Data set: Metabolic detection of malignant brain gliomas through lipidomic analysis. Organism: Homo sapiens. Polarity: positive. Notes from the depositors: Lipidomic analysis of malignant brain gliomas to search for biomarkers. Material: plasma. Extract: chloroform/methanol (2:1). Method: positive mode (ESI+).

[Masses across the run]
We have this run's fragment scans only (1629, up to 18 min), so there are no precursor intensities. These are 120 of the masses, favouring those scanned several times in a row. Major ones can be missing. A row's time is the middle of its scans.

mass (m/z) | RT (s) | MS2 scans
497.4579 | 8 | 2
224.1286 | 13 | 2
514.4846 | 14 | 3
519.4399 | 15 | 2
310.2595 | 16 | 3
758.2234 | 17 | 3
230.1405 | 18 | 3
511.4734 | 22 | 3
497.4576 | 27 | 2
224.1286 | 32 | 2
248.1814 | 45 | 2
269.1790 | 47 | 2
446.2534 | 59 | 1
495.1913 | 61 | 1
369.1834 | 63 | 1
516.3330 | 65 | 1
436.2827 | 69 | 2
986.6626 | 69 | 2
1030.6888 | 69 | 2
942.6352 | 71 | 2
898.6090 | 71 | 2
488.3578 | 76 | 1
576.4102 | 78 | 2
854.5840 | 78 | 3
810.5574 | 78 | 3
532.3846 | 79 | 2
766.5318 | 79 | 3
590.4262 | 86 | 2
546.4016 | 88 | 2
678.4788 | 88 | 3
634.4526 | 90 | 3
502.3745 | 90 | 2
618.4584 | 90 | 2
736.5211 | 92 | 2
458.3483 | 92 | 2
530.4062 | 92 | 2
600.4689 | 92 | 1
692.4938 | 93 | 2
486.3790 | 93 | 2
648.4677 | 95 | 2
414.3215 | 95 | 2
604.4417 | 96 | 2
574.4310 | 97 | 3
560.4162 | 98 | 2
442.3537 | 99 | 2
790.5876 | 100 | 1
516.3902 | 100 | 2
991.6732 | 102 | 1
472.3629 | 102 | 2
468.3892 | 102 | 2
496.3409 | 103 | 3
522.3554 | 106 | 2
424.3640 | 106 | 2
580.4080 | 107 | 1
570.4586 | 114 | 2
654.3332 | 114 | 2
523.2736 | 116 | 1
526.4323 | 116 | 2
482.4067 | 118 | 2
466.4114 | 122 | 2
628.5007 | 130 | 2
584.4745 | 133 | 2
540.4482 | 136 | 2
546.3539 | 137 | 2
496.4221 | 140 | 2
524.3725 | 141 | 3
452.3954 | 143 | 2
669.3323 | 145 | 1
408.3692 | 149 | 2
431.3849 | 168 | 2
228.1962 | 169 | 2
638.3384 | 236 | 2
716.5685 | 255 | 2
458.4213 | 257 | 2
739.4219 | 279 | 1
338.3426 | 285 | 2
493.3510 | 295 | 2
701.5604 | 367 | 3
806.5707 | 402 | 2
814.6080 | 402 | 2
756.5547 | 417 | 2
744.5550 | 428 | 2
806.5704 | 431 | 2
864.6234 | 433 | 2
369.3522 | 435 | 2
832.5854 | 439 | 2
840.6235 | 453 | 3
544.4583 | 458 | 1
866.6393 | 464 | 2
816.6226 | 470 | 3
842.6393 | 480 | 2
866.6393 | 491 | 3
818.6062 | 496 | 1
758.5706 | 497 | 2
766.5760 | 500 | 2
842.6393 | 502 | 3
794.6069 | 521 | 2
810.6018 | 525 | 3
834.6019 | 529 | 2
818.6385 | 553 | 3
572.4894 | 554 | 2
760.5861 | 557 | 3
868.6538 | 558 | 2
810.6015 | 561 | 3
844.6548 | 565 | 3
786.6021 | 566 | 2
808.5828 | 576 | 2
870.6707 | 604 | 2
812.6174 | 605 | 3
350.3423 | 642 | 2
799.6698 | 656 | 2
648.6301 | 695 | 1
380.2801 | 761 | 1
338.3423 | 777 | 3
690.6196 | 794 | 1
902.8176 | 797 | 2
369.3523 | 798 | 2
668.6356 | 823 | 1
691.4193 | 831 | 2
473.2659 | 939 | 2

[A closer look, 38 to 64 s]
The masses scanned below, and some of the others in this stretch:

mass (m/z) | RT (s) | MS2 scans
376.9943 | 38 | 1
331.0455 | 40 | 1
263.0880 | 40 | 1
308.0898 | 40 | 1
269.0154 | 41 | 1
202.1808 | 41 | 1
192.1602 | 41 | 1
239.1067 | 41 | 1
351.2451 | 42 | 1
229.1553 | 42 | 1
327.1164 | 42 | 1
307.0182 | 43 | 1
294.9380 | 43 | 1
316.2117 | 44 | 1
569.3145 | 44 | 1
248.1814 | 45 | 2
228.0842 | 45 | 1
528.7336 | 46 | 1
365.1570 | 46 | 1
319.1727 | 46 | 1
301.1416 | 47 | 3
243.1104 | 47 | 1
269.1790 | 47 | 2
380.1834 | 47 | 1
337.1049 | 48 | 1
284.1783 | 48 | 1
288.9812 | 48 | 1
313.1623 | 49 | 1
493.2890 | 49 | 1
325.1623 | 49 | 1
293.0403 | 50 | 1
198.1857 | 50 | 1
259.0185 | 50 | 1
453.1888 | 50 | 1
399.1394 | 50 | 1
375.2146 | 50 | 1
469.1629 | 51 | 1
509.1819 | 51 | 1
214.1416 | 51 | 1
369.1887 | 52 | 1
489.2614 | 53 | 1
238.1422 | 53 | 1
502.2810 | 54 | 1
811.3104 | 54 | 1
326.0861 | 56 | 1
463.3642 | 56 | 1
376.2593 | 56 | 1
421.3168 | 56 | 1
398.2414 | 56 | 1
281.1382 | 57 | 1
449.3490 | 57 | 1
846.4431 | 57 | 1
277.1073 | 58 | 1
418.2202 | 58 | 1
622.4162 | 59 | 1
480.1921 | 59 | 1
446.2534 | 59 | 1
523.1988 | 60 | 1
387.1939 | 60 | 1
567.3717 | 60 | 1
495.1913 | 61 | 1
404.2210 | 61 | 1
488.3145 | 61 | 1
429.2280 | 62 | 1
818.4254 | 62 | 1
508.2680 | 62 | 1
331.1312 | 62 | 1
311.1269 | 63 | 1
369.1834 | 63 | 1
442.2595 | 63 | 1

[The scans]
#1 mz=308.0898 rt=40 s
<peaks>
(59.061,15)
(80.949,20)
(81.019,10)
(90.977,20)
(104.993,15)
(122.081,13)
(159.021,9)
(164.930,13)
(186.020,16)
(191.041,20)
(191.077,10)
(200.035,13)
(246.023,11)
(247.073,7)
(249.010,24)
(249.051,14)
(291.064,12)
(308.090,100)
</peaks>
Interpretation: Precursor loses NH3 to 291.064. By mass alone: 122.081 C4H12NO3+. No formula scored well. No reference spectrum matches.

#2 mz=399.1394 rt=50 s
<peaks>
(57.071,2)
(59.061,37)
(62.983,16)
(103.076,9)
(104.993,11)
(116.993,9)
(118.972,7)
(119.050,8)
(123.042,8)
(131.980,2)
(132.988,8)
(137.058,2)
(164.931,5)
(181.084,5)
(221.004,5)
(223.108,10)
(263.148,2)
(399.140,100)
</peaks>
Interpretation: Precursor loses C6H8O6 to 223.108. By mass alone: 103.076 C5H11O2+. No formula scored well. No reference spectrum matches.

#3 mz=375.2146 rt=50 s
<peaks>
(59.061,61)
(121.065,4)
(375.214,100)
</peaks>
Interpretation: Best ion formula, uncertain: C20H32NaO5+. This scan alone may not settle the call.

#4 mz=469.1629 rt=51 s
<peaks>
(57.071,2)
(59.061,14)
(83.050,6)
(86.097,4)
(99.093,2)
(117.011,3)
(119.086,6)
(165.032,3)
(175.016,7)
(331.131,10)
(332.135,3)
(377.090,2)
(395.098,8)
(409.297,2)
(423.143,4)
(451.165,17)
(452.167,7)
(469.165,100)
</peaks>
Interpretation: By mass alone: 119.086 C9H11+, 99.093 C5H11N2+, 86.097 C5H12N+, 83.050 C5H7O+. No formula scored well. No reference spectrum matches.

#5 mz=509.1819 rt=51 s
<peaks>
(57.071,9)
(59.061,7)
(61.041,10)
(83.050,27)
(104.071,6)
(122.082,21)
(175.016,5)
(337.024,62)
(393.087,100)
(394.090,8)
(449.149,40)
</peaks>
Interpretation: By mass alone: 122.082 C4H12NO3+, 104.071 C4H10NO2+, 83.050 C5H7O+. No formula scored well. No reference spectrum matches.

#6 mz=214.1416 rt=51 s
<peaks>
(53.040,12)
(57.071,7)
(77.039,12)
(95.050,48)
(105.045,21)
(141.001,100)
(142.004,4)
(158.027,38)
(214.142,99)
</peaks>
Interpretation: The ion is C9H21NNaO3+. This ion alone may not settle the call.

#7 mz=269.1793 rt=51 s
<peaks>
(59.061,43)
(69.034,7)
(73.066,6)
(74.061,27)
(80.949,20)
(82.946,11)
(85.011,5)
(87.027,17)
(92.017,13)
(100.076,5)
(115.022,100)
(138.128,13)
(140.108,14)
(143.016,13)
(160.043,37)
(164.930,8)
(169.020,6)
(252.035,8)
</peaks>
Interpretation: By mass alone: 138.128 C9H16N+. No formula scored well. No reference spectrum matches.

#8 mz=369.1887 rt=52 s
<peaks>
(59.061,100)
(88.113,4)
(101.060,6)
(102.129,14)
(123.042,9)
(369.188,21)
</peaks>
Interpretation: By mass alone: 102.129 C6H16N+, 101.060 C5H9O2+. No formula scored well. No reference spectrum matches.

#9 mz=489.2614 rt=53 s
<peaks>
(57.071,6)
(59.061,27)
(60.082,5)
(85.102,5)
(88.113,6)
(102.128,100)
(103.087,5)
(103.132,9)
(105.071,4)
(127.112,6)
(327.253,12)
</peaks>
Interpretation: By mass alone: 127.112 C8H15O+, 102.128 C6H16N+, 88.113 C5H14N+, 85.102 C6H13+. No formula scored well. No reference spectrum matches.

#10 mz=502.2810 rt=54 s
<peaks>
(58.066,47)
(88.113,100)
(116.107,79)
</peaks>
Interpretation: Best ion formula, uncertain: C28H40NO7+. This ion alone may not settle the call.
Annotated peaks:
58.066 = C3H8N+
88.113 = C5H14N+
116.107 = C6H14NO+

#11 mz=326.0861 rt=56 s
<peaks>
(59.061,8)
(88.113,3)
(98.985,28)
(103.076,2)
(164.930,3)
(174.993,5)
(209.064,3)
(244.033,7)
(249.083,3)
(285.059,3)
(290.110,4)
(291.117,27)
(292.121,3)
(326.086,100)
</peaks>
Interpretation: [M+H]+ of C18H13ClFN3, probably Midazolam, Cc1ncc2n1-c1ccc(Cl)cc1C(c1ccccc1F)=NC2.

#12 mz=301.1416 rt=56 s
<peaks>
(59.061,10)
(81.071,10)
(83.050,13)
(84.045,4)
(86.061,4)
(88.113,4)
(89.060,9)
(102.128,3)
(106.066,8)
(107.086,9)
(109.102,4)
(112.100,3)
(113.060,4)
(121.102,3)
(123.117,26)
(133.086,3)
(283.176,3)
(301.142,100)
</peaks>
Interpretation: Best ion formula, uncertain: C16H22NaO4+. The call may need more than this one scan.
Annotated peaks:
81.071 = C6H9+
83.050 = C5H7O+
107.086 = C8H11+
109.102 = C8H13+
113.060 = C6H9O2+
121.102 = C9H13+
123.117 = C9H15+
301.142 = C16H22NaO4+ (precursor)

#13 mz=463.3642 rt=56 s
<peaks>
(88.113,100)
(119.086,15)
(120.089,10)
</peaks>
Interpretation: By mass alone: 119.086 C9H11+, 88.113 C5H14N+. Candidate ion formulas, none certain: C26H47N4O3+ 0.11. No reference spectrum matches.

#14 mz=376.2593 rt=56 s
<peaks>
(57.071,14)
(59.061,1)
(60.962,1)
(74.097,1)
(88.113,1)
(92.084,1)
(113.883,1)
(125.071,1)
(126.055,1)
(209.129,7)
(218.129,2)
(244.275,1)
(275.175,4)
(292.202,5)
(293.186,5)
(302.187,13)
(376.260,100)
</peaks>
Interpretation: [M+H]+ of C21H33N3O3, probably CC(C)(C)C(=O)Nc1cc(NC(=O)C(C)(C)C)cc(NC(=O)C(C)(C)C)c1. Class: Benzene and substituted derivatives.
Ranked candidates for C21H33N3O3 [M+H]+:
CC(C)(C)C(=O)Nc1cc(NC(=O)C(C)(C)C)cc(NC(=O)C(C)(C)C)c1, p=0.73
none of these, p=0.27
Annotated peaks:
57.071 = C4H9+ (piece *C(C)(C)C)
59.061 = C2H7N2+
74.097 = C4H12N+
88.113 = C5H14N+
125.071 = C6H9N2O+
126.055 = C6H8NO2+
209.129 = C11H17N2O2+
218.129 = C12H16N3O+
293.186 = C16H25N2O3+ (C5H9N lost)
376.260 = C21H34N3O3+ (precursor)

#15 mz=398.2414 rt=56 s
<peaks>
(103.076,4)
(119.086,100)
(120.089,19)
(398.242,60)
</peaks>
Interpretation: Comes out with scan 14, and the two masses fit one molecule, C21H33N3O3, as [M+H]+ there and [M+Na]+ here. So this ion is probably C21H33N3NaO3+.
Annotated peaks:
103.076 = C5H11O2+
119.086 = C9H11+
398.242 = C21H33N3NaO3+ (precursor)

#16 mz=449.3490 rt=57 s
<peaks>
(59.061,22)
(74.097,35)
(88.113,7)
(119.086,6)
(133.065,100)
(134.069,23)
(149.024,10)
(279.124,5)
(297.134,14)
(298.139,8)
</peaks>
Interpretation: By mass alone: 149.024 C8H5O3+, 119.086 C9H11+, 88.113 C5H14N+, 74.097 C4H12N+. Candidate ion formulas, none certain: C25H45N4O3+ 0.19. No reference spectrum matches.

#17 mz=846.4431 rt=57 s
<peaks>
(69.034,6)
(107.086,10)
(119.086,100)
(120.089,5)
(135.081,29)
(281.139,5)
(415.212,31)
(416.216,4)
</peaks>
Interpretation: Best ion formula, uncertain: C48H64NO12+. This ion alone may not settle the call.
Annotated peaks:
69.034 = C4H5O+
107.086 = C8H11+
119.086 = C9H11+
135.081 = C9H11O+
281.139 = C15H21O5+
415.212 = C24H31O6+

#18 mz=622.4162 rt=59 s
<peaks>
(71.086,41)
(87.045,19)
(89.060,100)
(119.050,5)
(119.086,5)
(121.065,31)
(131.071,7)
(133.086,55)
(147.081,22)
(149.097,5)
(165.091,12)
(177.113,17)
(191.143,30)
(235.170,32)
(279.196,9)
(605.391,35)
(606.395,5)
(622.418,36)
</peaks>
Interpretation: Likely formula C31H56O11 ([M+NH4]+, ion C31H60NO11+).
Ranked candidates for C31H56O11 [M+NH4]+:
CCC(C)(C)c1ccc(OCCOCCOCCOCCOCCOCCOCCOCCOCCOCCO)cc1 (in silico), p=0.15
none of these, p=0.85
Annotated peaks:
71.086 = C5H11+
87.045 = C4H7O2+
89.060 = C4H9O2+
119.050 = C8H7O+
119.086 = C9H11+
121.065 = C8H9O+
131.071 = C6H11O3+
133.086 = C6H13O3+
147.081 = C10H11O+
149.097 = C10H13O+
165.091 = C10H13O2+
177.113 = C8H17O4+
191.143 = C13H19O+
235.170 = C15H23O2+
605.391 = C31H57O11+ (NH3 lost)
622.418 = C31H60NO11+ (precursor)

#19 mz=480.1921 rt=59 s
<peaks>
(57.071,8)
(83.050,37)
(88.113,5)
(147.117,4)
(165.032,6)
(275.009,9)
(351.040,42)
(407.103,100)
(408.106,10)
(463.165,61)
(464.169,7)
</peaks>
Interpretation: Best ion formula, uncertain: C20H36NO8P2+.
Ranked candidates for C20H32O8P2 [M+NH4]+:
COP1(=O)OCC2(CO1)COP(=O)(Oc1ccc(C(C)(C)C)cc1C(C)(C)C)OC2 (in silico), p=0.12
none of these, p=0.88
Annotated peaks:
57.071 = C4H9+
83.050 = C5H7O+
147.117 = C11H15+
165.032 = C5H10O4P+
275.009 = C6H13O8P2+
351.040 = C12H17O8P2+
407.103 = C16H25O8P2+ (C4H11N lost)
463.165 = C20H33O8P2+ (NH3 lost)

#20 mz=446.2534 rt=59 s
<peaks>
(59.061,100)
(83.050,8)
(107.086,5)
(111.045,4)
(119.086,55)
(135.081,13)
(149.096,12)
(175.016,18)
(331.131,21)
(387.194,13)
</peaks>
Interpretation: Best ion formula, uncertain: C25H36NO6+. This scan alone may not settle the call. Some main peaks are unassigned, so the spectrum may be mixed.

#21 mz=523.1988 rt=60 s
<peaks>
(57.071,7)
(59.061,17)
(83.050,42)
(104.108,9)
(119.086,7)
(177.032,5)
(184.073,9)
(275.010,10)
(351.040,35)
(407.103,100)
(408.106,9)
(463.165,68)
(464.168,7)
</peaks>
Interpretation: By mass alone: 119.086 C9H11+, 104.108 C5H14NO+, 83.050 C5H7O+. No formula scored well. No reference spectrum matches.

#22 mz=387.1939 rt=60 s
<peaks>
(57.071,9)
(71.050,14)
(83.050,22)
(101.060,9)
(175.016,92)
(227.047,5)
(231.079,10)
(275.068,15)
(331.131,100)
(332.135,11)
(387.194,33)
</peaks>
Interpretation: Best ion formula, uncertain: C21H27N2O5+.
Annotated peaks:
57.071 = C4H9+
71.050 = C4H7O+
83.050 = C5H7O+
101.060 = C5H9O2+
275.068 = C13H11N2O5+
331.131 = C17H19N2O5+ (C4H8 lost)
387.194 = C21H27N2O5+ (precursor)

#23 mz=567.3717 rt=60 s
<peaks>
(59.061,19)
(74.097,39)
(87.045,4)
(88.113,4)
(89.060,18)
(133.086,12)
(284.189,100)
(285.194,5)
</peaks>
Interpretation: The ion at 284.189 would be the monomer if this is a proton-bound dimer. By mass alone: 133.086 C6H13O3+, 89.060 C4H9O2+, 74.097 C4H12N+, 59.061 C2H7N2+. No formula scored well. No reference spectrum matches.

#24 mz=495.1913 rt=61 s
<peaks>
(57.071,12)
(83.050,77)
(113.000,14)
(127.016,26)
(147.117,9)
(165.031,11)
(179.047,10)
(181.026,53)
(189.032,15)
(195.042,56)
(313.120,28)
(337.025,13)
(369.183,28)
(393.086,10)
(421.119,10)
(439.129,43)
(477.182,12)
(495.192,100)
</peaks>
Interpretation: Precursor loses H2O to 477.182, C4H8 to 439.129. By mass alone: 147.117 C11H15+, 83.050 C5H7O+. No formula scored well. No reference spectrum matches.

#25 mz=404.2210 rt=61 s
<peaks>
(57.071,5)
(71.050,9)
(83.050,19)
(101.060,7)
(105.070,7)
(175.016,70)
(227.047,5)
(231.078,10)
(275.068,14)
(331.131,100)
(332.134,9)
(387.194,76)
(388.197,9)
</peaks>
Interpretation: Likely metal adduct ion.

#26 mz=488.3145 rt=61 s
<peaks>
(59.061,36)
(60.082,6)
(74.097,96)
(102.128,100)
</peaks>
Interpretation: By mass alone: 102.128 C6H16N+, 74.097 C4H12N+. No formula scored well. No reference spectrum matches.

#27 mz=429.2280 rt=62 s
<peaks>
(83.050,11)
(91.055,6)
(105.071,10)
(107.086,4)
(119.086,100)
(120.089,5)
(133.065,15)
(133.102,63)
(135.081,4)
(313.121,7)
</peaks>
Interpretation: Likely formula C25H32O6 ([M+H]+, ion C25H33O6+). This scan alone may not settle the call.
Annotated peaks:
83.050 = C5H7O+
91.055 = C7H7+
105.071 = C8H9+
107.086 = C8H11+
119.086 = C9H11+
133.065 = C9H9O+
133.102 = C10H13+
135.081 = C9H11O+

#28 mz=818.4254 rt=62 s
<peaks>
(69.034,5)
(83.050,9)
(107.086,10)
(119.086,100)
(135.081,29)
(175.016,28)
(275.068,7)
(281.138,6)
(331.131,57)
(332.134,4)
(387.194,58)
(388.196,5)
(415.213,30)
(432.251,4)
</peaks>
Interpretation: By mass alone: 135.081 C9H11O+, 119.086 C9H11+, 107.086 C8H11+, 83.050 C5H7O+, 69.034 C4H5O+. No formula scored well. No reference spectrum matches.

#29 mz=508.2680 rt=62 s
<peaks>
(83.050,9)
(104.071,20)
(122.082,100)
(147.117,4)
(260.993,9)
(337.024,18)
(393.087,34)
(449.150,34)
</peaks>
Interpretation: By mass alone: 122.082 C4H12NO3+, 104.071 C4H10NO2+, 83.050 C5H7O+. No formula scored well. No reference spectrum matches.

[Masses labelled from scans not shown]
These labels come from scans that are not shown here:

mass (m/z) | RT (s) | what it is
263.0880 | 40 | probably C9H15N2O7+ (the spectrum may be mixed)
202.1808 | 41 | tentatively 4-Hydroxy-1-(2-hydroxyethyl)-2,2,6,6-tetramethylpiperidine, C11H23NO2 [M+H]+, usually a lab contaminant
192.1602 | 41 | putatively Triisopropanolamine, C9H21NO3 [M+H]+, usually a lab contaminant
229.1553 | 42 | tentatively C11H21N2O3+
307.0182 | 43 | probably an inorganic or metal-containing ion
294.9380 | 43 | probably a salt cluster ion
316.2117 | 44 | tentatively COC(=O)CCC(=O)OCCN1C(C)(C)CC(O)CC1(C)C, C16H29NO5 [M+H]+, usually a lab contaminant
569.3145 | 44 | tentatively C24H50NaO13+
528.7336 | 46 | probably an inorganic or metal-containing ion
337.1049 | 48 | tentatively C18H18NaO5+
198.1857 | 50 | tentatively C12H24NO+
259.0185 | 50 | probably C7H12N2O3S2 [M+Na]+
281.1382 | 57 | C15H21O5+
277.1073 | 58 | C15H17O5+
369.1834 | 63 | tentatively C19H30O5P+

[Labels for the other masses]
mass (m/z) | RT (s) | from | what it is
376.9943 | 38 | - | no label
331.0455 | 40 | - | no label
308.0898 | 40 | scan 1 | no label
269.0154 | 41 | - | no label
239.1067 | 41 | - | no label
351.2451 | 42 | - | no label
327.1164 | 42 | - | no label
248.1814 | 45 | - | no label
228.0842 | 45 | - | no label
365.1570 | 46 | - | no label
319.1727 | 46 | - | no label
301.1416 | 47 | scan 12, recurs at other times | tentatively C16H22NaO4+ (perhaps background, or a peak's tail)
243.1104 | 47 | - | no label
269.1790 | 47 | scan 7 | no label
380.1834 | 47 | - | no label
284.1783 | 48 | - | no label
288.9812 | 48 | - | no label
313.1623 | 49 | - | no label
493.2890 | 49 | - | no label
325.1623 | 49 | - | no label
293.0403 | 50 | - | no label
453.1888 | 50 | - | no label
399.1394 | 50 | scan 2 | no label
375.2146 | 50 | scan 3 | tentatively C20H32NaO5+
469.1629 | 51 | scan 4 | no label
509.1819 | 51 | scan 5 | no label
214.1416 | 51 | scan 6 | probably C9H21NNaO3+
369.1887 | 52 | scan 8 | no label
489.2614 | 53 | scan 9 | no label
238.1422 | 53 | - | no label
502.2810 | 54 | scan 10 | tentatively C28H40NO7+
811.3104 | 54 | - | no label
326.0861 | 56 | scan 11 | likely Midazolam, C18H13ClFN3 [M+H]+
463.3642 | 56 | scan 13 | no label
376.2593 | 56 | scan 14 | likely CC(C)(C)C(=O)Nc1cc(NC(=O)C(C)(C)C)cc(NC(=O)C(C)(C)C)c1, C21H33N3O3 [M+H]+, usually a lab contaminant
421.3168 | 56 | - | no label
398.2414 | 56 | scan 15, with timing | probably [M+Na]+ of the molecule that gives 376.2593 (C21H33N3O3), usually a lab contaminant
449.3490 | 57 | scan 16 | no label
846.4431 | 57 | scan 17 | tentatively C48H64NO12+
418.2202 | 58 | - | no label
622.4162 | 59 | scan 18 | probably C31H56O11 [M+NH4]+
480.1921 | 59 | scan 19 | tentatively C20H36NO8P2+
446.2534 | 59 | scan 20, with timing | probably [M+NH4]+ of the molecule that gives 429.2280 (C25H32O6)
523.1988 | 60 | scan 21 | no label
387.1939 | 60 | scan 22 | tentatively C21H27N2O5+
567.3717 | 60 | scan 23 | no label
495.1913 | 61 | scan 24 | no label
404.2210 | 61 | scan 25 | probably a metal adduct ion
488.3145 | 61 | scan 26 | no label
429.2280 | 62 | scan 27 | probably C25H32O6 [M+H]+
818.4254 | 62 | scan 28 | no label
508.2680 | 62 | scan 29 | no label
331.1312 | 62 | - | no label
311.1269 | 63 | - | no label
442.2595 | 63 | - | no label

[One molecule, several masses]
- At 56 s, 2 masses probably come from one molecule, likely CC(C)(C)C(=O)Nc1cc(NC(=O)C(C)(C)C)cc(NC(=O)C(C)(C)C)c1 (C21H33N3O3), usually a lab contaminant: 376.2593 [M+H]+ and 398.2414 [M+Na]+.
- At 62 s, 2 masses probably come from one molecule, C25H32O6: 429.2280 [M+H]+ and 446.2534 [M+NH4]+.